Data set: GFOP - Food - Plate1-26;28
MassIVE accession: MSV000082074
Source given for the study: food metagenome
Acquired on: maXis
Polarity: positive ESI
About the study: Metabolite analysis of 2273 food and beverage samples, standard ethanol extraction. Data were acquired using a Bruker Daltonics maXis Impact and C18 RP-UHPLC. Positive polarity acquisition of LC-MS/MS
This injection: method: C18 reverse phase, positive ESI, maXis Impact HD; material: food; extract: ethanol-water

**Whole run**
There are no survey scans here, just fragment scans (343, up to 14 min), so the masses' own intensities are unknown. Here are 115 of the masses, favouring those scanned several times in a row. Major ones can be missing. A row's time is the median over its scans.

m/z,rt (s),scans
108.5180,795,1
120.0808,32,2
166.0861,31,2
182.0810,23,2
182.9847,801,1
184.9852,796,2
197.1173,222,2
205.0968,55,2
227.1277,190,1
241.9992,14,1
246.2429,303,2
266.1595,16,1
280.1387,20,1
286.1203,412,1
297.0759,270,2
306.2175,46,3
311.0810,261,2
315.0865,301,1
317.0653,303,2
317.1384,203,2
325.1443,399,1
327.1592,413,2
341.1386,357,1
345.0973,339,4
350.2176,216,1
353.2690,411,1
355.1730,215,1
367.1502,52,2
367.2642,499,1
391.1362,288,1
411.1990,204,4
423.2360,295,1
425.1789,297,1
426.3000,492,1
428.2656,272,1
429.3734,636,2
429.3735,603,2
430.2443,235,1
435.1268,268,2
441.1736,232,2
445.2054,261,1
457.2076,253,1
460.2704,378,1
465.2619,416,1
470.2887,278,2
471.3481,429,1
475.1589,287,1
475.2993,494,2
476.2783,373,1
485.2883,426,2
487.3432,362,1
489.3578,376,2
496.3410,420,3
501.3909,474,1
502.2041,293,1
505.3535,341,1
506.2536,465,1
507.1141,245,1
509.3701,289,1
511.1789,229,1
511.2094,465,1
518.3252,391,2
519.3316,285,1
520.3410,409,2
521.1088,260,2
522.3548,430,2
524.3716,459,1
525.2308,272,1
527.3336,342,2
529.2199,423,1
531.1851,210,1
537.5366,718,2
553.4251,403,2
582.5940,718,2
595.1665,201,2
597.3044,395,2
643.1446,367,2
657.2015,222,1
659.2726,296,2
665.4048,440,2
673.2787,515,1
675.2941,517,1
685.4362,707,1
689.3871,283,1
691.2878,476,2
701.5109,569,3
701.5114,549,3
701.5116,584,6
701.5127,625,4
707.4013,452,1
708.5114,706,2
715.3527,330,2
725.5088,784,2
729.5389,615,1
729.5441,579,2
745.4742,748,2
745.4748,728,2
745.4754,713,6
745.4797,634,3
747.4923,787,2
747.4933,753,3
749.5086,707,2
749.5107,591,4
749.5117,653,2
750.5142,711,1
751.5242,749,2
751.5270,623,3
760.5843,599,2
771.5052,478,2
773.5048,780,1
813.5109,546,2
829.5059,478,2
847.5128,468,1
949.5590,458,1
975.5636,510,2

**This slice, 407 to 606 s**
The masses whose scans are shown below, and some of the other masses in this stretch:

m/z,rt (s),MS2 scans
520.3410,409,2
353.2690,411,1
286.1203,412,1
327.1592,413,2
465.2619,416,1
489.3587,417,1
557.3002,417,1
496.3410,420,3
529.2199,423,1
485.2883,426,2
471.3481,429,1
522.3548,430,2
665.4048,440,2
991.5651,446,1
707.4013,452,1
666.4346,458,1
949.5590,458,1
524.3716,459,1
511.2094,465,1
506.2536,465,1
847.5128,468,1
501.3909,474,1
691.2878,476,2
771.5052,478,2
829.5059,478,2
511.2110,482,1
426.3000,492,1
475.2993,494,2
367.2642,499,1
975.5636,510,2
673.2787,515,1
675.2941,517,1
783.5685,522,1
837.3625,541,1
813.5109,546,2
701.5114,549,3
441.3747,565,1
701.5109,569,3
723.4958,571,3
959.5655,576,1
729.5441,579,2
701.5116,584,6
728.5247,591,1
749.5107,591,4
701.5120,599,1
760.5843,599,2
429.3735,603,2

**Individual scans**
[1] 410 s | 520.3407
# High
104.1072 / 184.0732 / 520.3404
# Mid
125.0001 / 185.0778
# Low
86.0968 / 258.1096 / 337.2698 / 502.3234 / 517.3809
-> LPC 18:2, C26H50NO7P, [M+H]+; lysophosphatidylcholine by its class-specific fragments.
Annotated peaks: m/z 520.3404 C26H51NO7P+ (precursor); m/z 258.1096 C8H21NO6P+; m/z 184.0732 C5H15NO4P+; m/z 125.0001 C2H6O4P+; m/z 104.1072 C5H14NO+

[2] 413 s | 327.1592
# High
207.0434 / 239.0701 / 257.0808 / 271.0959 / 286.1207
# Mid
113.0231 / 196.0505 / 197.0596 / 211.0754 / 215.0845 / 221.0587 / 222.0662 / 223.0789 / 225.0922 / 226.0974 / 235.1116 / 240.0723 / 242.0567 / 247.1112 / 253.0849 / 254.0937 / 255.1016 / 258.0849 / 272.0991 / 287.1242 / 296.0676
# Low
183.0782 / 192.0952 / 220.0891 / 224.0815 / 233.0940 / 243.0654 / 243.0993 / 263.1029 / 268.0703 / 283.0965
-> Likely formula C20H22O4 ([M+H]+, ion C20H23O4+). Confidence 0.96.
Annotated peaks: m/z 286.1207 C17H18O4+•; m/z 271.0959 C16H15O4+ (loss of C4H8); m/z 257.0808 C15H13O4+ (loss of C5H10); m/z 255.1016 C16H15O3+ (loss of C4H8O); m/z 254.0937 C16H14O3+•; m/z 247.1112 C18H15O+; m/z 243.0654 C14H11O4+ (loss of C6H12); m/z 242.0567 C14H10O4+•; m/z 239.0701 C15H11O3+ (loss of C5H12O); m/z 235.1116 C17H15O+ (loss of C3H8O3); m/z 211.0754 C14H11O2+; m/z 197.0596 C13H9O2+; m/z 113.0231 C5H5O3+
Possible structures for C20H22O4 [M+H]+ (probability): Dehydrodieugenol, C=CCc1cc(OC)c(O)c(-c2cc(CC=C)cc(OC)c2O)c1, p=42%; C=CCc1cc(OC)c(O)cc1-c1cc(O)c(OC)cc1CC=C, p=10%; C=CCc1cc(-c2cccc(OC)c2O)c(O)c(OC)c1CC=C, p=7%; C=CCc1cc(O)c(O)c(-c2cc(CC=C)cc(OC)c2OC)c1, p=6%; C=CCc1cc(O)c(-c2c(O)cc(CC=C)cc2OC)c(OC)c1, p=5%; other, p=30%

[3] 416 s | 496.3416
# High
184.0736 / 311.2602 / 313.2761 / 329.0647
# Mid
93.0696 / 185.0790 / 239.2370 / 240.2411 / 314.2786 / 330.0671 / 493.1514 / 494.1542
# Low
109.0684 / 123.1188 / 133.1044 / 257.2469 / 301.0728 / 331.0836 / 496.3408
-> Ion formula probably C24H51NO7P+. Confidence 0.56.
Annotated peaks: m/z 496.3408 C24H51NO7P+ (precursor); m/z 313.2761 C22H35N+•; m/z 311.2602 C22H33N+•; m/z 257.2469 C16H33O2+; m/z 239.2370 C16H31O+; m/z 184.0736 C5H15NO4P+; m/z 93.0696 C7H9+

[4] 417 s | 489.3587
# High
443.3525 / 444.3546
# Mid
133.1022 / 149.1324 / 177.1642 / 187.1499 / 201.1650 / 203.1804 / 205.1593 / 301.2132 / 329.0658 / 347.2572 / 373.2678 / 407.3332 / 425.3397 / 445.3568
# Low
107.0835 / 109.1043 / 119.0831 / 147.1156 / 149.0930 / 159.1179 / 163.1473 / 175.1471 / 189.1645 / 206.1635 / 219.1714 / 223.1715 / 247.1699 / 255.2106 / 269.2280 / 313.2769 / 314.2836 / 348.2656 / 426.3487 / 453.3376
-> [M+H]+ of C30H48O5; a weak lead is Asiatic Acid, CC1CCC2(C(=O)O)CCC3(C)C(=CCC4C5(C)CC(O)C(O)C(C)(CO)C5CCC43C)C2C1C or something close to it. Confidence 0.58. Likely class: Prenol lipids.
Annotated peaks: m/z 443.3525 C29H47O3+ (loss of CH2O2); m/z 425.3397 C29H45O2+ (loss of CH2O2 + H2O); m/z 347.2572 C22H35O3+; m/z 255.2106 C19H27+; m/z 247.1699 C16H23O2+; m/z 205.1593 C14H21O+; m/z 203.1804 C15H23+; m/z 177.1642 C13H21+; m/z 163.1473 C12H19+; m/z 149.1324 C11H17+; m/z 133.1022 C10H13+
Possible structures for C30H48O5 [M+H]+ (probability): Asiatic Acid, CC1CCC2(C(=O)O)CCC3(C)C(=CCC4C5(C)CC(O)C(O)C(C)(CO)C5CCC43C)C2C1C, p=27%; bayogenin, CC1(C)CCC2(C(=O)O)CCC3(C)C(=CCC4C5(C)CC(O)C(O)C(C)(CO)C5CCC43C)C2C1, p=22%; euscaphic acid, CC1CCC2(C(=O)O)CCC3(C)C(=CCC4C5(C)CC(O)C(O)C(C)(C)C5CCC43C)C2C1(C)O, p=17%; CC1C(O)CC2(C(=O)O)CCC3(C)C(=CCC4C5(C)CC(O)C(O)C(C)(C)C5CCC43C)C2C1C, p=4%; other, p=30%

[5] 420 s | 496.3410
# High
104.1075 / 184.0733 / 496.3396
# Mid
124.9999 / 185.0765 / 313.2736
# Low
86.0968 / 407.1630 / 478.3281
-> [M+H]+ of LPC 16:0, C24H50NO7P (rule-based lipid annotation). The spectrum gives chain length, not branching or attachment site.
Annotated peaks: m/z 496.3396 C24H51NO7P+ (precursor); m/z 478.3281 C24H49NO6P+ (loss of H2O); m/z 313.2736 C19H37O3+; m/z 184.0733 C5H15NO4P+; m/z 124.9999 C2H6O4P+; m/z 104.1075 C5H14NO+

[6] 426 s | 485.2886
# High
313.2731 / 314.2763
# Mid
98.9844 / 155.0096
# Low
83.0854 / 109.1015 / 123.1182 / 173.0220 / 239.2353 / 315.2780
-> [M+H]+ of LPG 16:0, C22H45O9P; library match, given at the level the spectrum supports. Branching and the place of the chain on the backbone are not determined.
Annotated peaks: m/z 313.2731 C19H37O3+; m/z 155.0096 C3H8O5P+; m/z 109.1015 C8H13+

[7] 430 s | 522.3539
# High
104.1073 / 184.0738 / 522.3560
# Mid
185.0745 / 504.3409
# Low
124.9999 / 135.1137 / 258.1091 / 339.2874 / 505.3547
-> [M+H]+ of LPC 18:1, C26H52NO7P (rule-based lipid annotation). Double-bond position and branching are not determined.
Annotated peaks: m/z 522.3560 C26H53NO7P+ (precursor); m/z 184.0738 C5H15NO4P+; m/z 104.1073 C5H14NO+

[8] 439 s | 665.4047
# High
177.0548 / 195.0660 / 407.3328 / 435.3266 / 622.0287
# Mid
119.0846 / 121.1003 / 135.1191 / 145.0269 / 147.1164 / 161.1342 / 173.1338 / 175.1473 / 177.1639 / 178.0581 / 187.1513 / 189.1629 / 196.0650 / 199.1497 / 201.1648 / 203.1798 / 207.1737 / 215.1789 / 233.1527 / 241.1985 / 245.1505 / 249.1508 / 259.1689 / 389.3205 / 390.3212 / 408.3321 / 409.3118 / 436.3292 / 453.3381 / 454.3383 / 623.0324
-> [M+H]+ of C40H56O8; a weak lead is 3-O-trans-Feruloyleuscaphic acid, COc1cc(C=CC(=O)OC2C(O)CC3(C)C(CCC4(C)C3CC=C3C5C(C(=O)O)(CCC(C)C5(C)O)CCC34C)C2(C)C)ccc1O or something close to it. Confidence 0.52. Likely class: Prenol lipids.
Annotated peaks: m/z 453.3381 C30H45O3+; m/z 435.3266 C30H43O2+; m/z 409.3118 C28H41O2+; m/z 389.3205 C29H41+; m/z 259.1689 C17H23O2+; m/z 233.1527 C15H21O2+; m/z 215.1789 C16H23+; m/z 207.1737 C14H23O+; m/z 203.1798 C15H23+; m/z 201.1648 C15H21+; m/z 195.0660 C10H11O4+; m/z 189.1629 C14H21+; m/z 177.1639 C13H21+; m/z 177.0548 C10H9O3+; m/z 175.1473 C13H19+; m/z 147.1164 C11H15+; m/z 121.1003 C9H13+; m/z 119.0846 C9H11+
Possible structures for C40H56O8 [M+H]+ (probability): 3-O-trans-Feruloyleuscaphic acid, COc1cc(C=CC(=O)OC2C(O)CC3(C)C(CCC4(C)C3CC=C3C5C(C(=O)O)(CCC(C)C5(C)O)CCC34C)C2(C)C)ccc1O, p=14%; COc1cc(C=CC(=O)OCC2(C)C(O)CCC3(C)C2CCC2(C)C3CC=C3C4C(C(=O)O)(CCC(C)C4(C)O)CCC32C)ccc1O, p=13%; other, p=73%

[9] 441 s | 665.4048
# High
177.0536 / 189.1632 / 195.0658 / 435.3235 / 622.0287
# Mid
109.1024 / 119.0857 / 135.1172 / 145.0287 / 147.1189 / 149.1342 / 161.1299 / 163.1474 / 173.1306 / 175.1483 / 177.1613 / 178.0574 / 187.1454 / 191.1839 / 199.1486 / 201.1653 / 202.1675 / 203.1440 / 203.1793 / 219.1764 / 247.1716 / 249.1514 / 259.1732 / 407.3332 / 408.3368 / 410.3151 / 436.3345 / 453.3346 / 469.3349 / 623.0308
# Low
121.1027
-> Fragments with one fitting formula: 135.1172 C10H15+, 119.0857 C9H11+.

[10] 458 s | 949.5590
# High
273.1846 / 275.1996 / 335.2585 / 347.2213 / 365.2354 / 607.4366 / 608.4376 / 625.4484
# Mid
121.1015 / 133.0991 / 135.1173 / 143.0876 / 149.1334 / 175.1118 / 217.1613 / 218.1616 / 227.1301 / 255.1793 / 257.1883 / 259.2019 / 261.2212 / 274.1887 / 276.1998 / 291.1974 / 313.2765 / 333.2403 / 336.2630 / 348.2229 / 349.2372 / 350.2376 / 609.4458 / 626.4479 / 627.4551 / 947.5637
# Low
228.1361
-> Fragments with one fitting formula: 135.1173 C10H15+, 121.1015 C9H13+.

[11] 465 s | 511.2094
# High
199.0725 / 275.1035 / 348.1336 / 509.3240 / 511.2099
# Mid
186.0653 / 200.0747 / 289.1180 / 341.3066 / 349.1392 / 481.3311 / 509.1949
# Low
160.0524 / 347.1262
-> Likely formula C30H32O6 ([M+Na]+, ion C30H32NaO6+). Confidence 0.72.
Annotated peaks: m/z 511.2099 C30H32NaO6+ (precursor); m/z 348.1336 C20H21NaO4+•; m/z 347.1262 C20H20NaO4+; m/z 275.1035 C17H16NaO2+; m/z 199.0725 C11H12NaO2+; m/z 186.0653 C10H11NaO2+•
Possible structures for C30H32O6 [M+Na]+ (probability): C=CCc1ccc(OC2Cc3cc(CC=C)cc(OC)c3OC2c2ccc(O)c(OC)c2)c(OC)c1, p=28%; C=CCc1ccc(OCC2c3cc(CC=C)cc(OC)c3OC2c2ccc(O)c(OC)c2)c(OC)c1, p=4%; other, p=68%

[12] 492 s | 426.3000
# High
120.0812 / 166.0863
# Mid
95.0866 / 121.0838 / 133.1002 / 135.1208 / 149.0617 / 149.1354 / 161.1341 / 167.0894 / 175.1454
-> C27H39NO3, seen as [M+H]+: FA 18:3 amide of phenylalanine. Compound class: N-acyl amide.
Annotated peaks: m/z 166.0863 C9H12NO2+; m/z 133.1002 C10H13+; m/z 120.0812 C8H10N+

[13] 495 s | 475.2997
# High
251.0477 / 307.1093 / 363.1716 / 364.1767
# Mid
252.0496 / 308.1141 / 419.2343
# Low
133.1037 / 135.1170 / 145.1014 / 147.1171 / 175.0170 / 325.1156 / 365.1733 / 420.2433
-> Likely formula C28H43O4P ([M+H]+, ion C28H44O4P+). Confidence 0.90. Likely class: Organic phosphoric acids and derivatives.
Annotated peaks: m/z 419.2343 C24H36O4P+ (loss of C4H8); m/z 363.1716 C20H28O4P+; m/z 307.1093 C16H20O4P+; m/z 251.0477 C12H12O4P+

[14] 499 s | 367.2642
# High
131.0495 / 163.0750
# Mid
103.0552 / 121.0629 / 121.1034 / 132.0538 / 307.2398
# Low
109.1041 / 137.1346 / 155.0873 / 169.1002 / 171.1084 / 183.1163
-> Candidate ion formulas, none certain: C25H35O2+, score 0.60. Assuming C25H35O2+: assigned product ions: 183.1163 C14H15+, 163.0750 C10H11O2+, 131.0495 C9H7O+, 103.0552 C8H7+.

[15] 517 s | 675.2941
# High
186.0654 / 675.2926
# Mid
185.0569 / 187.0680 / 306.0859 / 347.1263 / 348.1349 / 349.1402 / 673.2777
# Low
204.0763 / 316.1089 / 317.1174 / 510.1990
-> Tentatively C=CCc1ccc(OCC(Oc2ccc(CC=C)cc2OC)C(Oc2ccc(CC=C)cc2OC)c2ccc(O)c(OC)c2)c(OC)c1 (C40H44O8, [M+Na]+). Confidence 0.53.
Annotated peaks: m/z 675.2926 C40H44NaO8+ (precursor); m/z 349.1402 C20H22NaO4+; m/z 348.1349 C22H20O4+•; m/z 347.1263 C20H20NaO4+; m/z 186.0654 C10H11NaO2+•; m/z 185.0569 C10H10NaO2+
Possible structures for C40H44O8 [M+Na]+ (probability): C=CCc1ccc(OCC(Oc2ccc(CC=C)cc2OC)C(Oc2ccc(CC=C)cc2OC)c2ccc(O)c(OC)c2)c(OC)c1, p=53%; CC=Cc1ccc(OC(C)C(Oc2ccc(C3Oc4c(OC)cc(C=CC)cc4C3C)cc2OC)c2ccc(O)c(OC)c2)c(OC)c1 (in silico), p=3%; other, p=44%

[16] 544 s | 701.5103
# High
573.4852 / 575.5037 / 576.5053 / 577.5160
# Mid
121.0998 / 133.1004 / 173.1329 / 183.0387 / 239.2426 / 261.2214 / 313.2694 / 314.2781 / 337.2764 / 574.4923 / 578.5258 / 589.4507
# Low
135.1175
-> [M+H]+ of C39H73O8P; a weak lead is 1-palmitoyl-2-linoleoyl-glycero-3-phosphoethanol, CCCCCC=CCC=CCCCCCCCC(=O)OC(COC(=O)CCCCCCCCCCCCCCC)COP(=O)(O)OCC or something close to it. Confidence 0.54. Likely class: Glycerophospholipids.
Annotated peaks: m/z 575.5037 C37H67O4+; m/z 261.2214 C18H29O+; m/z 173.1329 C13H17+; m/z 135.1175 C10H15+; m/z 133.1004 C10H13+

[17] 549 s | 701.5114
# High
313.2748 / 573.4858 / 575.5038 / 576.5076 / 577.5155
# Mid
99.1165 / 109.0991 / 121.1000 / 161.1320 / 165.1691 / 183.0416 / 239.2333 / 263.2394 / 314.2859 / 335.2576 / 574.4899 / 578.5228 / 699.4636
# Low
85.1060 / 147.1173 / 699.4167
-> [M+H]+ of C39H73O8P; a weak lead is CCCCCC=CCC=CCCCCCCCC(=O)OCC(COP(=O)(O)OCC)OC(=O)CCCCCCCCCCCCCCC or something close to it. Confidence 0.52. Likely class: Glycerophospholipids. A better scan would help confirm this.
Annotated peaks: m/z 575.5038 C37H67O4+; m/z 573.4858 C37H65O4+; m/z 335.2576 C21H35O3+; m/z 313.2748 C19H37O3+; m/z 183.0416 C5H12O5P+; m/z 161.1320 C12H17+; m/z 147.1173 C11H15+; m/z 99.1165 C7H15+

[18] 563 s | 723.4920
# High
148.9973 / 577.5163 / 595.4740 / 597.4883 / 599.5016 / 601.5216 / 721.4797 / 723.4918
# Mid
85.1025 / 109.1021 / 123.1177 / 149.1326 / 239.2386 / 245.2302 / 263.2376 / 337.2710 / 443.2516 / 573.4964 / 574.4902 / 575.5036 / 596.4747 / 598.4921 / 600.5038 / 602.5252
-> [M+Na]+ of C39H73O8P; a weak lead is 1-palmitoyl-2-linoleoyl-glycero-3-phosphoethanol, CCCCCC=CCC=CCCCCCCCC(=O)OC(COC(=O)CCCCCCCCCCCCCCC)COP(=O)(O)OCC or something close to it. Confidence 0.57.
Annotated peaks: m/z 723.4918 C39H73NaO8P+ (precursor); m/z 599.5016 C37H68NaO4+; m/z 577.5163 C35H70NaO4+; m/z 575.5036 C37H67O4+; m/z 443.2516 C21H41NaO6P+; m/z 337.2710 C19H38NaO3+; m/z 263.2376 C18H31O+; m/z 149.1326 C11H17+; m/z 148.9973 C2H7NaO4P+; m/z 123.1177 C9H15+; m/z 109.1021 C8H13+

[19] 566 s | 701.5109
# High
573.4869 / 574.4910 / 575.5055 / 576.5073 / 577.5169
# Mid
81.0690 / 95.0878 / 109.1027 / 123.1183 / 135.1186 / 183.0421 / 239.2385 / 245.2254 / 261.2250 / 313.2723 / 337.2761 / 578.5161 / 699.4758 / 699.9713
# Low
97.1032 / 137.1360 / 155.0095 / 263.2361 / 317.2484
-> [M+H]+ of C39H73O8P; a weak lead is 1-palmitoyl-2-linoleoyl-glycero-3-phosphoethanol, CCCCCC=CCC=CCCCCCCCC(=O)OC(COC(=O)CCCCCCCCCCCCCCC)COP(=O)(O)OCC or something close to it. Confidence 0.61. Likely class: Glycerophospholipids. A better scan would help confirm this.
Annotated peaks: m/z 577.5169 C37H69O4+; m/z 575.5055 C37H67O4+; m/z 573.4869 C37H65O4+; m/z 317.2484 C21H33O2+; m/z 263.2361 C18H31O+; m/z 245.2254 C18H29+; m/z 183.0421 C5H12O5P+; m/z 155.0095 C3H8O5P+; m/z 81.0690 C6H9+

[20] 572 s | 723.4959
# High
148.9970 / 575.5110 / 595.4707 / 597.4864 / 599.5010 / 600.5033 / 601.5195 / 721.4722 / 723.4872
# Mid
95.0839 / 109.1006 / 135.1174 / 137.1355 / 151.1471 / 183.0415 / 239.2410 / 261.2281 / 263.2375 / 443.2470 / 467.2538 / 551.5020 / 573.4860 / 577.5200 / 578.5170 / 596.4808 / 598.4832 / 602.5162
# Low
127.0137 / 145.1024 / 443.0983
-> [M+Na]+ of C39H73O8P; a weak lead is 1-palmitoyl-2-linoleoyl-glycero-3-phosphoethanol, CCCCCC=CCC=CCCCCCCCC(=O)OC(COC(=O)CCCCCCCCCCCCCCC)COP(=O)(O)OCC or something close to it. This ion alone may not settle the call. Confidence 0.52.
Annotated peaks: m/z 723.4872 C39H73NaO8P+ (precursor); m/z 599.5010 C37H68NaO4+; m/z 577.5200 C37H69O4+; m/z 467.2538 C23H41NaO6P+; m/z 263.2375 C18H31O+; m/z 148.9970 C2H7NaO4P+; m/z 135.1174 C10H15+; m/z 109.1006 C8H13+

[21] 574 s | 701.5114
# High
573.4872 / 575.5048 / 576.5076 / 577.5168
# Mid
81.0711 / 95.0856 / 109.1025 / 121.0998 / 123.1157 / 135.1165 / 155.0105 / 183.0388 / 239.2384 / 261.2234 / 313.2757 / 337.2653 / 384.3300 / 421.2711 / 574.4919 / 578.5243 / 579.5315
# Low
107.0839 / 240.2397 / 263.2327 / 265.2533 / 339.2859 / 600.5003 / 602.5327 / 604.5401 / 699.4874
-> [M+H]+ of C39H73O8P; a weak lead is 1-palmitoyl-2-linoleoyl-glycero-3-phosphoethanol, CCCCCC=CCC=CCCCCCCCC(=O)OC(COC(=O)CCCCCCCCCCCCCCC)COP(=O)(O)OCC or something close to it. Confidence 0.54. Likely class: Glycerophospholipids.
Annotated peaks: m/z 577.5168 C37H69O4+; m/z 575.5048 C37H67O4+; m/z 573.4872 C37H65O4+; m/z 421.2711 C21H42O6P+; m/z 155.0105 C3H8O5P+; m/z 135.1165 C10H15+; m/z 95.0856 C7H11+

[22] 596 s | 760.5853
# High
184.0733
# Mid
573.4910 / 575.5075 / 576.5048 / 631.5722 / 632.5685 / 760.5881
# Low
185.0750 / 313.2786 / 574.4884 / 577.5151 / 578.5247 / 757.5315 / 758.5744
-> phosphatidylcholine; PC 34:1; C42H82NO8P; [M+H]+.
Annotated peaks: m/z 760.5881 C42H83NO8P+ (precursor); m/z 575.5075 C40H65NO+•; m/z 184.0733 C5H15NO4P+

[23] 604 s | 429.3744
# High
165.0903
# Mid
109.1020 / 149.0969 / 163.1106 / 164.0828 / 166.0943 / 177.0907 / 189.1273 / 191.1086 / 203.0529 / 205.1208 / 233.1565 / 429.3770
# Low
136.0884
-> Ion formula C29H49O2+; adduct and structure open. Confidence 0.98. Likely class: Prenol lipids.
Annotated peaks: m/z 429.3770 C29H49O2+ (precursor); m/z 189.1273 C13H17O+; m/z 177.0907 C11H13O2+; m/z 165.0903 C10H13O2+; m/z 149.0969 C10H13O+; m/z 109.1020 C8H13+
Possible structures for C29H48O2 [M+H]+ (probability): Cc1c(C)c2c(c(C)c1O)CCC(C)(C=CCC(C)CCCC(C)CCCC(C)C)O2, p=26%; other, p=74%

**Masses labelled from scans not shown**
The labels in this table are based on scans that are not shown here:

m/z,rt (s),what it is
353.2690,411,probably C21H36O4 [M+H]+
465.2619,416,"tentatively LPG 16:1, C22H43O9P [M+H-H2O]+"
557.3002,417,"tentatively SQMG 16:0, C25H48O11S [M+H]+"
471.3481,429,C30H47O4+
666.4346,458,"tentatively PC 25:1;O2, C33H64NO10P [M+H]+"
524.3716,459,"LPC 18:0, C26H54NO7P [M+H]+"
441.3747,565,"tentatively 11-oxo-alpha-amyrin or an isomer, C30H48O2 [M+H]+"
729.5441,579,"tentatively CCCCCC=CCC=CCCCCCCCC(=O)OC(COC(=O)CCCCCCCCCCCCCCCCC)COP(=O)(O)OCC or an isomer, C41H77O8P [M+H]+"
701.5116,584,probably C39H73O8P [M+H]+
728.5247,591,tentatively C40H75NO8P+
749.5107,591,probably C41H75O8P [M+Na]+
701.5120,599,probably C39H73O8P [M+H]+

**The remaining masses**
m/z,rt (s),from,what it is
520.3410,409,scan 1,"LPC 18:2, C26H50NO7P [M+H]+"
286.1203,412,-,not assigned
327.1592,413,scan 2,probably C20H22O4 [M+H]+
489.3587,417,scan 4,"tentatively Asiatic Acid or an isomer, C30H48O5 [M+H]+"
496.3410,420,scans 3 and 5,"LPC 16:0, C24H50NO7P [M+H]+"
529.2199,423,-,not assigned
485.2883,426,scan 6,"putatively LPG 16:0, C22H45O9P [M+H]+"
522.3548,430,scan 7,"LPC 18:1, C26H52NO7P [M+H]+"
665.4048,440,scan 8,"tentatively 3-O-trans-Feruloyleuscaphic acid or an isomer, C40H56O8 [M+H]+"
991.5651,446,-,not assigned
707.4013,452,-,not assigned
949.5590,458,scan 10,not assigned
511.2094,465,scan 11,probably C30H32O6 [M+Na]+
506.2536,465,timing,probably [M+NH4]+ of the molecule that gives 511.2094 (C30H32O6)
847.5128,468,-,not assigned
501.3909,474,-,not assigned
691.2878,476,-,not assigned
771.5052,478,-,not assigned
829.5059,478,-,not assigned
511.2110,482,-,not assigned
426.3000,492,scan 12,"putatively FA 18:3 amide of phenylalanine, C27H39NO3 [M+H]+"
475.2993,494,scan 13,probably C28H43O4P [M+H]+
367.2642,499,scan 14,not assigned
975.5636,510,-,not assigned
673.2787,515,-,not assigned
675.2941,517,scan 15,"tentatively C=CCc1ccc(OCC(Oc2ccc(CC=C)cc2OC)C(Oc2ccc(CC=C)cc2OC)c2ccc(O)c(OC)c2)c(OC)c1, C40H44O8 [M+Na]+"
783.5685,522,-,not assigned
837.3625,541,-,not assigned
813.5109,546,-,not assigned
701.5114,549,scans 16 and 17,"tentatively 1-palmitoyl-2-linoleoyl-glycero-3-phosphoethanol or an isomer, C39H73O8P [M+H]+"
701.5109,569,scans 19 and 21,"tentatively 1-palmitoyl-2-linoleoyl-glycero-3-phosphoethanol or an isomer, C39H73O8P [M+H]+"
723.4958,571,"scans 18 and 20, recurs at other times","tentatively 1-palmitoyl-2-linoleoyl-glycero-3-phosphoethanol or an isomer, C39H73O8P [M+Na]+ (perhaps background, or a peak's tail)"
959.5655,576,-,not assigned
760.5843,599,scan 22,"PC 34:1, C42H82NO8P [M+H]+"
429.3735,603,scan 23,C29H49O2+

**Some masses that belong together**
- At 465 s, 2 masses probably come from one molecule, C30H32O6: 511.2094 [M+Na]+ and 506.2536 [M+NH4]+.